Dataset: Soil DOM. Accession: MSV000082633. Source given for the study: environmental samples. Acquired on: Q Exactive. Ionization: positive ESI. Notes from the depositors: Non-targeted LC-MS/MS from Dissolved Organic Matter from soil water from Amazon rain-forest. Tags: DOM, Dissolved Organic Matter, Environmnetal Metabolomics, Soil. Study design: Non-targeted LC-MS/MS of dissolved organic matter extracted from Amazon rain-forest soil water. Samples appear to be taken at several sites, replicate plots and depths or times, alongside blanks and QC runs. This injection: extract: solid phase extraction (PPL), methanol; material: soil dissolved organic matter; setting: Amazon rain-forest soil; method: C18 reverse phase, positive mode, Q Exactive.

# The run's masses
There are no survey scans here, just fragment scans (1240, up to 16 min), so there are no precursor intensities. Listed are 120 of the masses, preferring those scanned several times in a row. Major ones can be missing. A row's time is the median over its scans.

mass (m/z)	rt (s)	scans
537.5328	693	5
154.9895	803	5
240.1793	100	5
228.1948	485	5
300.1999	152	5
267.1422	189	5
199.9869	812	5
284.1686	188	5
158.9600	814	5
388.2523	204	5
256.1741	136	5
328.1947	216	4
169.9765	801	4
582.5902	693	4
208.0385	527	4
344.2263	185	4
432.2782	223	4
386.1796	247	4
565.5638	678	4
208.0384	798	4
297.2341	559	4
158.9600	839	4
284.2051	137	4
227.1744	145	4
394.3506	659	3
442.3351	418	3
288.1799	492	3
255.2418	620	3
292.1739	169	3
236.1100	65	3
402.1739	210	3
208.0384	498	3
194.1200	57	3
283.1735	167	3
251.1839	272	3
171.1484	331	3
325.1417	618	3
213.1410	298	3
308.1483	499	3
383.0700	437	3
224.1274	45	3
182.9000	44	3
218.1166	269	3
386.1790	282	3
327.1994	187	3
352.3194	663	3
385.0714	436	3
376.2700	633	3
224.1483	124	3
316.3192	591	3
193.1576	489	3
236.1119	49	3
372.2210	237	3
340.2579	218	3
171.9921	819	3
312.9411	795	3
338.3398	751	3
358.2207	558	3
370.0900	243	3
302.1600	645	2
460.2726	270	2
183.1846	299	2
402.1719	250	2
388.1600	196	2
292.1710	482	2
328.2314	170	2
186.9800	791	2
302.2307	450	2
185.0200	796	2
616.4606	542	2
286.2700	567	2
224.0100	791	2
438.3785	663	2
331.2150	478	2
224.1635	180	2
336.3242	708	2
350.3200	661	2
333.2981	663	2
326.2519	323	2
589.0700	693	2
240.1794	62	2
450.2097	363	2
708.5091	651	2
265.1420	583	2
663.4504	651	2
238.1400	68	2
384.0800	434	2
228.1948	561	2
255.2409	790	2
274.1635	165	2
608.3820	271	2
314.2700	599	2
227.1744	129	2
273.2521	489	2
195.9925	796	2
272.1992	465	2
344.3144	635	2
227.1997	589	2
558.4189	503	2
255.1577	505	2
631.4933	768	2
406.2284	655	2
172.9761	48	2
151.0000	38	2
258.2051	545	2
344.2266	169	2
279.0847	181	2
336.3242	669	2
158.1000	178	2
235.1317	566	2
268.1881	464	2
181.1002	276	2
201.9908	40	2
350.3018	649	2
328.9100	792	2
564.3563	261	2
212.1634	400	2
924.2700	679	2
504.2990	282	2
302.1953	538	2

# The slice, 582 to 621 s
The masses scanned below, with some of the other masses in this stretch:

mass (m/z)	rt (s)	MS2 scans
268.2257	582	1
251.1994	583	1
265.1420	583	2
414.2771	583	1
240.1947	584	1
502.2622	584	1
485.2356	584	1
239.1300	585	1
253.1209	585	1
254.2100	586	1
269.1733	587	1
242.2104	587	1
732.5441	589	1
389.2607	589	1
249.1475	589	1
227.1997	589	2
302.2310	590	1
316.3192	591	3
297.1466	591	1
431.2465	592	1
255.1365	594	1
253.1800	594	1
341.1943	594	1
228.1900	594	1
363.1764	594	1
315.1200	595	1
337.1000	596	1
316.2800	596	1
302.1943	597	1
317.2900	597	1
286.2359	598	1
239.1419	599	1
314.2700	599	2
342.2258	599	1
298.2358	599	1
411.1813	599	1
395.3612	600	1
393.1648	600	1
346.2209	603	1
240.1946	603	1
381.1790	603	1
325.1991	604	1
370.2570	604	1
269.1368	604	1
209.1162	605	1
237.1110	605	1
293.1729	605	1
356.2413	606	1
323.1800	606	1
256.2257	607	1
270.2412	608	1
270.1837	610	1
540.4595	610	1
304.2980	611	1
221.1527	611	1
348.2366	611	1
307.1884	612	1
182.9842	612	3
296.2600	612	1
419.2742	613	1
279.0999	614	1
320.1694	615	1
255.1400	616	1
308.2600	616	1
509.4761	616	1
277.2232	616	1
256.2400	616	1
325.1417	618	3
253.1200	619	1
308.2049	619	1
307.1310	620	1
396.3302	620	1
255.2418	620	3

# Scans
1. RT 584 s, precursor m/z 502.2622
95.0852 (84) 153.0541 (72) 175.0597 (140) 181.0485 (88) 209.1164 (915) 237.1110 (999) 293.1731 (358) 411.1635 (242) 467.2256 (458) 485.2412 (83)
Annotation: Ion formula probably C24H40NO10+. Estimated probability 0.51.
Peak formulas, by exact mass: 467.2256 C24H35O9+ (loss of H2O + NH3) | 293.1731 C17H25O4+ | 237.1110 C13H17O4+ | 209.1164 C12H17O3+ | 181.0485 C9H9O4+ | 175.0597 C7H11O5+ | 153.0541 C8H9O3+ | 95.0852 C7H11+

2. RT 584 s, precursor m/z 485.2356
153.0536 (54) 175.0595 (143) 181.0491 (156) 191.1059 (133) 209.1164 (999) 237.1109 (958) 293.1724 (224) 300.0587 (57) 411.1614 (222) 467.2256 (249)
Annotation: Ion formula probably C24H37O10+. Estimated probability 0.57.
Peak formulas, by exact mass: 467.2256 C24H35O9+ (loss of H2O) | 293.1724 C17H25O4+ | 237.1109 C13H17O4+ | 209.1164 C12H17O3+ | 191.1059 C12H15O2+ | 181.0491 C9H9O4+ | 175.0595 C7H11O5+ | 153.0536 C8H9O3+

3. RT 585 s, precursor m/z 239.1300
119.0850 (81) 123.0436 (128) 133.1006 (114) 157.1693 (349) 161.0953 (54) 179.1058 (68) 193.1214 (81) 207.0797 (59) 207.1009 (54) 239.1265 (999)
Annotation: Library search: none. No confident formula. By mass alone: 133.1006 C10H13+, 119.0850 C9H11+.

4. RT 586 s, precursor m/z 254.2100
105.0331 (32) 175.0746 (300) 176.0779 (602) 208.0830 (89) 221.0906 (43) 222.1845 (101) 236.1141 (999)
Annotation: The ion is C15H28NO2+. This scan alone may not settle the call. Some main peaks are unassigned, so the spectrum may be mixed.

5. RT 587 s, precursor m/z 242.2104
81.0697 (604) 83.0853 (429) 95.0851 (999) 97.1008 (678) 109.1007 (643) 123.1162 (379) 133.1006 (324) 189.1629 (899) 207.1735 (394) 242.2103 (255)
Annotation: The ion is C14H28NO2+. Estimated probability 1.00.
Peak formulas, by exact mass: 242.2103 precursor | 207.1735 C14H23O+ (loss of H2O + NH3) | 189.1629 C14H21+ (loss of 2 H2O + NH3) | 133.1006 C10H13+ | 123.1162 C9H15+ | 109.1007 C8H13+ | 97.1008 C7H13+ | 95.0851 C7H11+ | 83.0853 C6H11+ | 81.0697 C6H9+

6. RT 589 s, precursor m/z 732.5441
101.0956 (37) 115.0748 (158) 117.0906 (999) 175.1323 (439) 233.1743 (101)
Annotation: Likely PPG (12), CC(O)COC(C)COC(C)COC(C)COC(C)COC(C)COC(C)COC(C)COC(C)COC(C)COC(C)COC(C)CO (C36H74O13, [M+NH4]+). Estimated probability 0.89.
Candidates for C36H74O13 [M+NH4]+, with the chance of each: PPG (12), CC(O)COC(C)COC(C)COC(C)COC(C)COC(C)COC(C)COC(C)COC(C)COC(C)COC(C)COC(C)CO 0.89 | not listed 0.11
Peak formulas, by exact mass: 233.1743 C12H25O4+ | 175.1323 C9H19O3+ | 117.0906 C6H13O2+ | 115.0748 C6H11O2+

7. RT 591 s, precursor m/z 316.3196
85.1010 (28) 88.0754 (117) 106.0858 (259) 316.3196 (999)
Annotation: The ion is C19H42NO2+. Estimated probability 1.00.
Peak formulas, by exact mass: 316.3196 precursor | 85.1010 C6H13+

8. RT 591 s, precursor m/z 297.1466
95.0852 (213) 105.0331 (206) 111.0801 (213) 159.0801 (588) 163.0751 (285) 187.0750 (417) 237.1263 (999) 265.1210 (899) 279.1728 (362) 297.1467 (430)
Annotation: The ion is C19H21O3+. Estimated probability 0.96.
Peak formulas, by exact mass: 297.1467 precursor | 265.1210 C18H17O2+ (loss of CH4O) | 237.1263 C17H17O+ (loss of C2H4O2) | 187.0750 C12H11O2+ | 163.0751 C10H11O2+ | 159.0801 C11H11O+ | 111.0801 C7H11O+ | 105.0331 C7H5O+ | 95.0852 C7H11+

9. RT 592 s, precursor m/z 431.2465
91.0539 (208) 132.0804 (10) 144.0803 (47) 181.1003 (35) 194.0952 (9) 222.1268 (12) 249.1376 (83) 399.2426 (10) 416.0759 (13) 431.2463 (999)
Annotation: The ion is C31H31N2+. Estimated probability 0.97.
Peak formulas, by exact mass: 431.2463 precursor | 249.1376 C17H17N2+ | 222.1268 C16H16N+ | 194.0952 C14H12N+ | 181.1003 C14H13+ | 144.0803 C10H10N+ | 132.0804 C9H10N+ | 91.0539 C7H7+

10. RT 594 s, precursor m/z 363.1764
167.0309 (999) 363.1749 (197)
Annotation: The ion is C18H28NaO6+. Estimated probability 0.94.
Peak formulas, by exact mass: 363.1749 precursor | 167.0309 C6H8NaO4+

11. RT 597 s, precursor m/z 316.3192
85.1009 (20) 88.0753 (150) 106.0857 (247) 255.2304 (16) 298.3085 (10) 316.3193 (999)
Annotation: The ion is C19H42NO2+. Estimated probability 1.00.
Peak formulas, by exact mass: 316.3193 precursor | 298.3085 C19H40NO+ (loss of H2O) | 85.1009 C6H13+

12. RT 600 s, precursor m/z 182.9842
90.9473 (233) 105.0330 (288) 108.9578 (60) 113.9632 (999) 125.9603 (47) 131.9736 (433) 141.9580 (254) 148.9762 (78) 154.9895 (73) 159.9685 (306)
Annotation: Reads as iron adduct ion (FeC5H7N2O2+). Estimated probability 0.91.

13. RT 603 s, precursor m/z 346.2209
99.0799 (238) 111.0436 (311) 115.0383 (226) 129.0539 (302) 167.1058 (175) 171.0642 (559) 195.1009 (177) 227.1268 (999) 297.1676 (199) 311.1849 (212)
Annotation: Ion C17H32NO6+, likely [M+NH4]+ of C17H28O6; structure open. Estimated probability 0.96.
Peak formulas, by exact mass: 311.1849 C17H27O5+ (loss of H2O + NH3) | 297.1676 C16H25O5+ | 227.1268 C12H19O4+ | 171.0642 C8H11O4+ | 167.1058 C10H15O2+ | 129.0539 C6H9O3+ | 115.0383 C5H7O3+ | 111.0436 C6H7O2+ | 99.0799 C6H11O+

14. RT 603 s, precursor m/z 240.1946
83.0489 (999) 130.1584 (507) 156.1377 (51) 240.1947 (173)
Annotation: The ion is C14H26NO2+. Estimated probability 0.99.
Candidates for C14H25NO2 [M+H]+, with the chance of each: [5-[(octylamino)methyl]furan-2-yl]methanol, CCCCCCCCNCc1ccc(CO)o1 0.43 | [5-[(dibutylamino)methyl]furan-2-yl]methanol, CCCCN(CCCC)Cc1ccc(CO)o1 0.10 | not listed 0.47
Peak formulas, by exact mass: 240.1947 precursor | 156.1377 C9H18NO+ (loss of C5H8O) | 130.1584 C8H20N+ | 83.0489 C5H7O+

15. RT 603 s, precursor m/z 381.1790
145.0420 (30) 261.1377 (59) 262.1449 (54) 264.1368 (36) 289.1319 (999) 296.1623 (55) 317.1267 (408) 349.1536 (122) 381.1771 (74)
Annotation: Ion C22H25N2O4+, likely [M+H]+ of C22H24N2O4; structure open. Estimated probability 0.95.
Candidates for C22H24N2O4 [M+H]+, with the chance of each: CC=C1CN2CCC34C=C(C(=O)OC)C1CC23N(C(=O)OC)c1ccccc14 0.20 | CC=C1CN2C(OC)CC34C(=Nc5ccccc53)C2CC1C4(C=O)C(=O)OC 0.11 | COC(=O)C(=Nc1cc(C)cc(C)c1)C(=Nc1cc(C)cc(C)c1)C(=O)OC 0.07 | CC=C1CN2C(OC)CC34C(=O)C2CC1C3(C(=O)OC)C=Nc1ccccc14 0.05 | not listed 0.57
Peak formulas, by exact mass: 381.1771 precursor | 349.1536 C21H21N2O3+ (loss of CH4O) | 317.1267 C20H17N2O2+ | 296.1623 C19H22NO2+ (loss of C3H3NO2) | 289.1319 C19H17N2O+ (loss of C3H8O3) | 261.1377 C18H17N2+

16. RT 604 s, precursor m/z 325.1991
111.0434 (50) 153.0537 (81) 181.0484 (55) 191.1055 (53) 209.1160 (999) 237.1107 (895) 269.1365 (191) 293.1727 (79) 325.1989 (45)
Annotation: Ion C18H29O5+, likely [M+H]+ of C18H28O5; structure open. Estimated probability 0.84.
Peak formulas, by exact mass: 325.1989 precursor | 293.1727 C17H25O4+ (loss of CH4O) | 269.1365 C14H21O5+ (loss of C4H8) | 237.1107 C13H17O4+ (loss of C5H12O) | 209.1160 C12H17O3+ | 191.1055 C12H15O2+ | 181.0484 C9H9O4+ | 153.0537 C8H9O3+ | 111.0434 C6H7O2+

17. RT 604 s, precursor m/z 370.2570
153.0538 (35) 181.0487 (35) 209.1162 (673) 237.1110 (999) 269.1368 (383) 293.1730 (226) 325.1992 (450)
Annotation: Ion formula probably C20H36NO5+. Estimated probability 0.58.
Peak formulas, by exact mass: 325.1992 C18H29O5+ (loss of C2H7N) | 293.1730 C17H25O4+ | 269.1368 C14H21O5+ | 209.1162 C12H17O3+

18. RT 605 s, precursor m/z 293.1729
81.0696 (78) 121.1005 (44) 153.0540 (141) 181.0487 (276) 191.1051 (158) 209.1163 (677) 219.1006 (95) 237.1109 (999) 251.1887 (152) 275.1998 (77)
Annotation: Ion C17H25O4+, likely [M+H]+ of C17H24O4; structure open. Estimated probability 0.82.
Peak formulas, by exact mass: 237.1109 C13H17O4+ (loss of C4H8) | 219.1006 C13H15O3+ (loss of C4H10O) | 209.1163 C12H17O3+ (loss of C5H8O) | 191.1051 C12H15O2+ | 181.0487 C9H9O4+ | 153.0540 C8H9O3+ | 121.1005 C9H13+ | 81.0696 C6H9+

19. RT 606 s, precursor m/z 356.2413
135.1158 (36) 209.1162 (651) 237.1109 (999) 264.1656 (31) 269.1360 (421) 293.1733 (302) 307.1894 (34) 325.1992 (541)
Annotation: Ion formula probably C19H34NO5+. This scan alone may not settle the call. Estimated probability 0.77.
Peak formulas, by exact mass: 325.1992 C18H29O5+ (loss of CH5N) | 293.1733 C17H25O4+ | 209.1162 C12H17O3+

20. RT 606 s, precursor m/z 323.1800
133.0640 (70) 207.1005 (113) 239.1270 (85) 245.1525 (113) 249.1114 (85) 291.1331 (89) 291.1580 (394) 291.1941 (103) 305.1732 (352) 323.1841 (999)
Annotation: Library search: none. No confident formula.

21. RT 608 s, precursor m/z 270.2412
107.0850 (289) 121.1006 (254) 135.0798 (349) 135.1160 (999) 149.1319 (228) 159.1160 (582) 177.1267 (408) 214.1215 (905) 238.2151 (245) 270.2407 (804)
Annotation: Ion C16H32NO2+, likely [M+H]+ of C16H31NO2; structure open. This scan alone may not settle the call. Estimated probability 0.74.
Peak formulas, by exact mass: 270.2407 precursor | 238.2151 C15H28NO+ (loss of CH4O) | 135.1160 C10H15+ | 135.0798 C9H11O+ | 121.1006 C9H13+ | 107.0850 C8H11+

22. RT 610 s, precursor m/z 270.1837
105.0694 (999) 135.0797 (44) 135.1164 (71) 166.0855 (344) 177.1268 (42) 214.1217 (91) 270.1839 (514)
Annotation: Ion formula probably C18H24NO+. Estimated probability 0.85.
Peak formulas, by exact mass: 270.1839 precursor | 214.1217 C14H16NO+ (loss of C4H8) | 177.1268 C12H17O+ (loss of C6H7N) | 135.1164 C10H15+ | 135.0797 C9H11O+ | 105.0694 C8H9+

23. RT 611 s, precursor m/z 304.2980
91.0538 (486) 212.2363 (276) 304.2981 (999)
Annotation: The ion is C21H38N+. Estimated probability 1.00.
Peak formulas, by exact mass: 304.2981 precursor | 212.2363 C14H30N+ (loss of C7H8) | 91.0538 C7H7+

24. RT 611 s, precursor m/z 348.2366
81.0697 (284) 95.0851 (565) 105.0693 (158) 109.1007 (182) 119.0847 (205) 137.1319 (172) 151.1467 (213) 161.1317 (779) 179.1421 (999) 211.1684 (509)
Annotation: Ion C17H34NO6+, likely [M+NH4]+ of C17H30O6; structure open. Estimated probability 1.00.
Peak formulas, by exact mass: 211.1684 C13H23O2+ | 179.1421 C12H19O+ | 161.1317 C12H17+ | 151.1467 C11H19+ | 137.1319 C10H17+ | 119.0847 C9H11+ | 109.1007 C8H13+ | 105.0693 C8H9+ | 95.0851 C7H11+ | 81.0697 C6H9+

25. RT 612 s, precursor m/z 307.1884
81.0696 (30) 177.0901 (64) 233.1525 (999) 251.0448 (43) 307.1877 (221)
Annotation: Ion formula probably C18H27O4+. Estimated probability 0.68.
Candidates for C18H26O4 [M+H]+, with the chance of each: methyl 3-(3,5-ditert-butyl-4-hydroxyphenyl)-3-oxopropanoate, COC(=O)CC(=O)c1cc(C(C)(C)C)c(O)c(C(C)(C)C)c1 0.10 | not listed 0.90
Peak formulas, by exact mass: 307.1877 precursor | 233.1525 C15H21O2+ (loss of C3H6O2) | 177.0901 C11H13O2+

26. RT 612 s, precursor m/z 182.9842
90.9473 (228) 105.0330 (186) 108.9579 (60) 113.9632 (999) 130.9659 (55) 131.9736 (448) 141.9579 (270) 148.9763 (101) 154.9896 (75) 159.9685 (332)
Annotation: Reads as iron adduct ion (FeC5H7N2O2+). Estimated probability 0.91.

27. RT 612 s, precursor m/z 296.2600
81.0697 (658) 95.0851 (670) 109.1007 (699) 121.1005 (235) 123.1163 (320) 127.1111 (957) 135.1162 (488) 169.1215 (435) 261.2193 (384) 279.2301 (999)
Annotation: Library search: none. No confident formula. By mass alone: 95.0851 C7H11+, 81.0697 C6H9+.

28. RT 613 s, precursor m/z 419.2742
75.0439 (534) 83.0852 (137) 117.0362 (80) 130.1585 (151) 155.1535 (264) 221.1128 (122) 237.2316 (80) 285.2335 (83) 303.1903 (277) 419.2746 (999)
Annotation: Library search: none. Formula candidates: C21H43N2O2S2+ 0.13. By mass alone: 155.1535 C9H19N2+, 130.1585 C8H20N+, 83.0852 C6H11+, 75.0439 C3H7O2+.

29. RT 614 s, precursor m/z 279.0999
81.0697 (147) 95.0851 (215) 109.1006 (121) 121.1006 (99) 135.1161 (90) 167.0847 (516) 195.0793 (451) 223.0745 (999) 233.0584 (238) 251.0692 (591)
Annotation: Ion C18H15O3+, likely [M+H]+ of C18H14O3; structure open. Estimated probability 0.82.
Candidates, with the chance of each: 2-ethoxy-3-phenylnaphthalene-1,4-dione, CCOC1=C(c2ccccc2)C(=O)c2ccccc2C1=O as [M+H]+ 0.49 | 2-ethoxy-6-phenylnaphthalene-1,4-dione, CCOC1=CC(=O)c2cc(-c3ccccc3)ccc2C1=O as [M+H]+ 0.07 | ethyl 2-[3-(2-hydroxyphenyl)prop-2-enoyl]benzoate, CCOC(=O)c1ccccc1C(=O)C=Cc1ccccc1O as [M+H-H2O]+ 0.04 | CCOC1=C(c2ccccc2)C(=O)C(=O)c2ccccc21 as [M+H]+ (in silico) 0.03 | not listed 0.37
Peak formulas, by exact mass: 251.0692 C16H11O3+ (loss of C2H4) | 233.0584 C16H9O2+ (loss of C2H6O) | 223.0745 C15H11O2+ (loss of C3H4O) | 195.0793 C14H11O+ (loss of C4H4O2) | 167.0847 C13H11+ | 81.0697 C6H9+

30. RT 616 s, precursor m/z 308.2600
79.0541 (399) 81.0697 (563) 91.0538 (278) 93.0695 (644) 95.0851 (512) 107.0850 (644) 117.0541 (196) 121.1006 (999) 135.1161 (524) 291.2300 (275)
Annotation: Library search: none. No confident formula. By mass alone: 107.0850 C8H11+, 95.0851 C7H11+, 93.0695 C7H9+, 91.0538 C7H7+, 81.0697 C6H9+, 79.0541 C6H7+. Possible markers: 91.0538 (benzyl or tropylium).

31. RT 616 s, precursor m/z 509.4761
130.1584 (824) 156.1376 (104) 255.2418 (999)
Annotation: The ion is C30H61N4O2+. Estimated probability 0.98.
Peak formulas, by exact mass: 255.2418 C15H31N2O+ | 156.1376 C9H18NO+ | 130.1584 C8H20N+

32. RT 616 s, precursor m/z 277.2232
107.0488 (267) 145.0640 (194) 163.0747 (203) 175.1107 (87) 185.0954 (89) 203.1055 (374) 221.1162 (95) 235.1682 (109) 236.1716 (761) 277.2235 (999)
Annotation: The ion is C15H30N2NaO+. Another ion of the same compound would help confirm this.

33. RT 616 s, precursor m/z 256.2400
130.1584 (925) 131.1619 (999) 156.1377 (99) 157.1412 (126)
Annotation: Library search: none. No confident formula.

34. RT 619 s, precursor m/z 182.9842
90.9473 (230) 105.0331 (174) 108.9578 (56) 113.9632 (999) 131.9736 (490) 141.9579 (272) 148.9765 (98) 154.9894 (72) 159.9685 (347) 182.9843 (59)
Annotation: Likely inorganic or metal-containing ion. Estimated probability 0.80.

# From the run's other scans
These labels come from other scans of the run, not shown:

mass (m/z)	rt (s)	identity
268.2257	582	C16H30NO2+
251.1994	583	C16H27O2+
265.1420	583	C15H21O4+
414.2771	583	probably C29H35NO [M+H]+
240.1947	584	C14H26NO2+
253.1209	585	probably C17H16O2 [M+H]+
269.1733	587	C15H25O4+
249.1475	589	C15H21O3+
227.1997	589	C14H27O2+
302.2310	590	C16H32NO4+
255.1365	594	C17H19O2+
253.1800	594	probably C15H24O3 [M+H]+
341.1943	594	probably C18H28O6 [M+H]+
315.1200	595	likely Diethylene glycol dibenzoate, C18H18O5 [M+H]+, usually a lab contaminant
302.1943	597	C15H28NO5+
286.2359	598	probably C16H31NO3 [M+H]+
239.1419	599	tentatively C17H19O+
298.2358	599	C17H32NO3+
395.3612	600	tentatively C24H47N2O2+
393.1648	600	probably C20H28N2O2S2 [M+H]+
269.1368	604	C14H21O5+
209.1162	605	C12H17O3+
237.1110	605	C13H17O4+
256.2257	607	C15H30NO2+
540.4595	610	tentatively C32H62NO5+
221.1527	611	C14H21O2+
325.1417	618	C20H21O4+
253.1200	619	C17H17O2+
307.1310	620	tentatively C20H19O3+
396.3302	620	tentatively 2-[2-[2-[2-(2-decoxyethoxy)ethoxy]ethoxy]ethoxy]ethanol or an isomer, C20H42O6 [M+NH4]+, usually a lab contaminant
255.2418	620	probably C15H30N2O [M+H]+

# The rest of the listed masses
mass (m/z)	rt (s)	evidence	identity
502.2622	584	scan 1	tentatively C24H40NO10+
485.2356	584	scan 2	tentatively C24H37O10+
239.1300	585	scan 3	unknown
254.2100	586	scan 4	probably C15H28NO2+ (the spectrum may be mixed)
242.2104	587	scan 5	C14H28NO2+
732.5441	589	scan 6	likely PPG (12), C36H74O13 [M+NH4]+, usually a lab contaminant
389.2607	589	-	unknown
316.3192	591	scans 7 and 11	C19H42NO2+
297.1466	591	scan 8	C19H21O3+
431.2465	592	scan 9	C31H31N2+
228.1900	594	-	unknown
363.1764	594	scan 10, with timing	probably [M+Na]+ of the molecule that gives 341.1943 (C18H28O6)
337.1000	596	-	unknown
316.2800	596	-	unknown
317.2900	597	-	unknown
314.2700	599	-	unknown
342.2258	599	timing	probably [M+NH4]+ of the molecule that gives 325.1991 (C18H28O5)
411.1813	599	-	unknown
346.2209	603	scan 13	probably C17H28O6 [M+NH4]+
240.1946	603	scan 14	C14H26NO2+
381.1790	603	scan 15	probably C22H24N2O4 [M+H]+
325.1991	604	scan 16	probably C18H28O5 [M+H]+
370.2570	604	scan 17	tentatively C20H36NO5+
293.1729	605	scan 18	probably C17H24O4 [M+H]+
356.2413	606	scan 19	tentatively C19H34NO5+
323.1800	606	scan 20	unknown
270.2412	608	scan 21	probably C16H31NO2 [M+H]+
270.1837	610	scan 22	tentatively C18H24NO+
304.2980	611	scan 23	C21H38N+
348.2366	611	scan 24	probably C17H30O6 [M+NH4]+
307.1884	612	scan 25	tentatively C18H27O4+
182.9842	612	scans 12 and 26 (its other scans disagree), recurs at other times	probably an iron adduct ion (perhaps background, or a peak's tail)
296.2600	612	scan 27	unknown
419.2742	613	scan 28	unknown
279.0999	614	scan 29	probably C18H14O3 [M+H]+
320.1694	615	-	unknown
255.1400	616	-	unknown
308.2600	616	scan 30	unknown
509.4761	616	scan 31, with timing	probably [2M+H]+ of the molecule that gives 255.2418 (C15H30N2O)
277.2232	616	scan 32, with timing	probably [M+Na]+ of the molecule that gives 255.2418 (C15H30N2O)
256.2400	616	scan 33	unknown
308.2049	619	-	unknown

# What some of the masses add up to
- At 594 s, 2 masses probably come from one molecule, C18H28O6: 341.1943 [M+H]+ and 363.1764 [M+Na]+.
- At 604 s, 2 masses probably come from one molecule, C18H28O5: 325.1991 [M+H]+ and 342.2258 [M+NH4]+.
- At 620 s, 3 masses probably come from one molecule, C15H30N2O: 255.2418 [M+H]+, 277.2232 [M+Na]+ and 509.4761 [2M+H]+.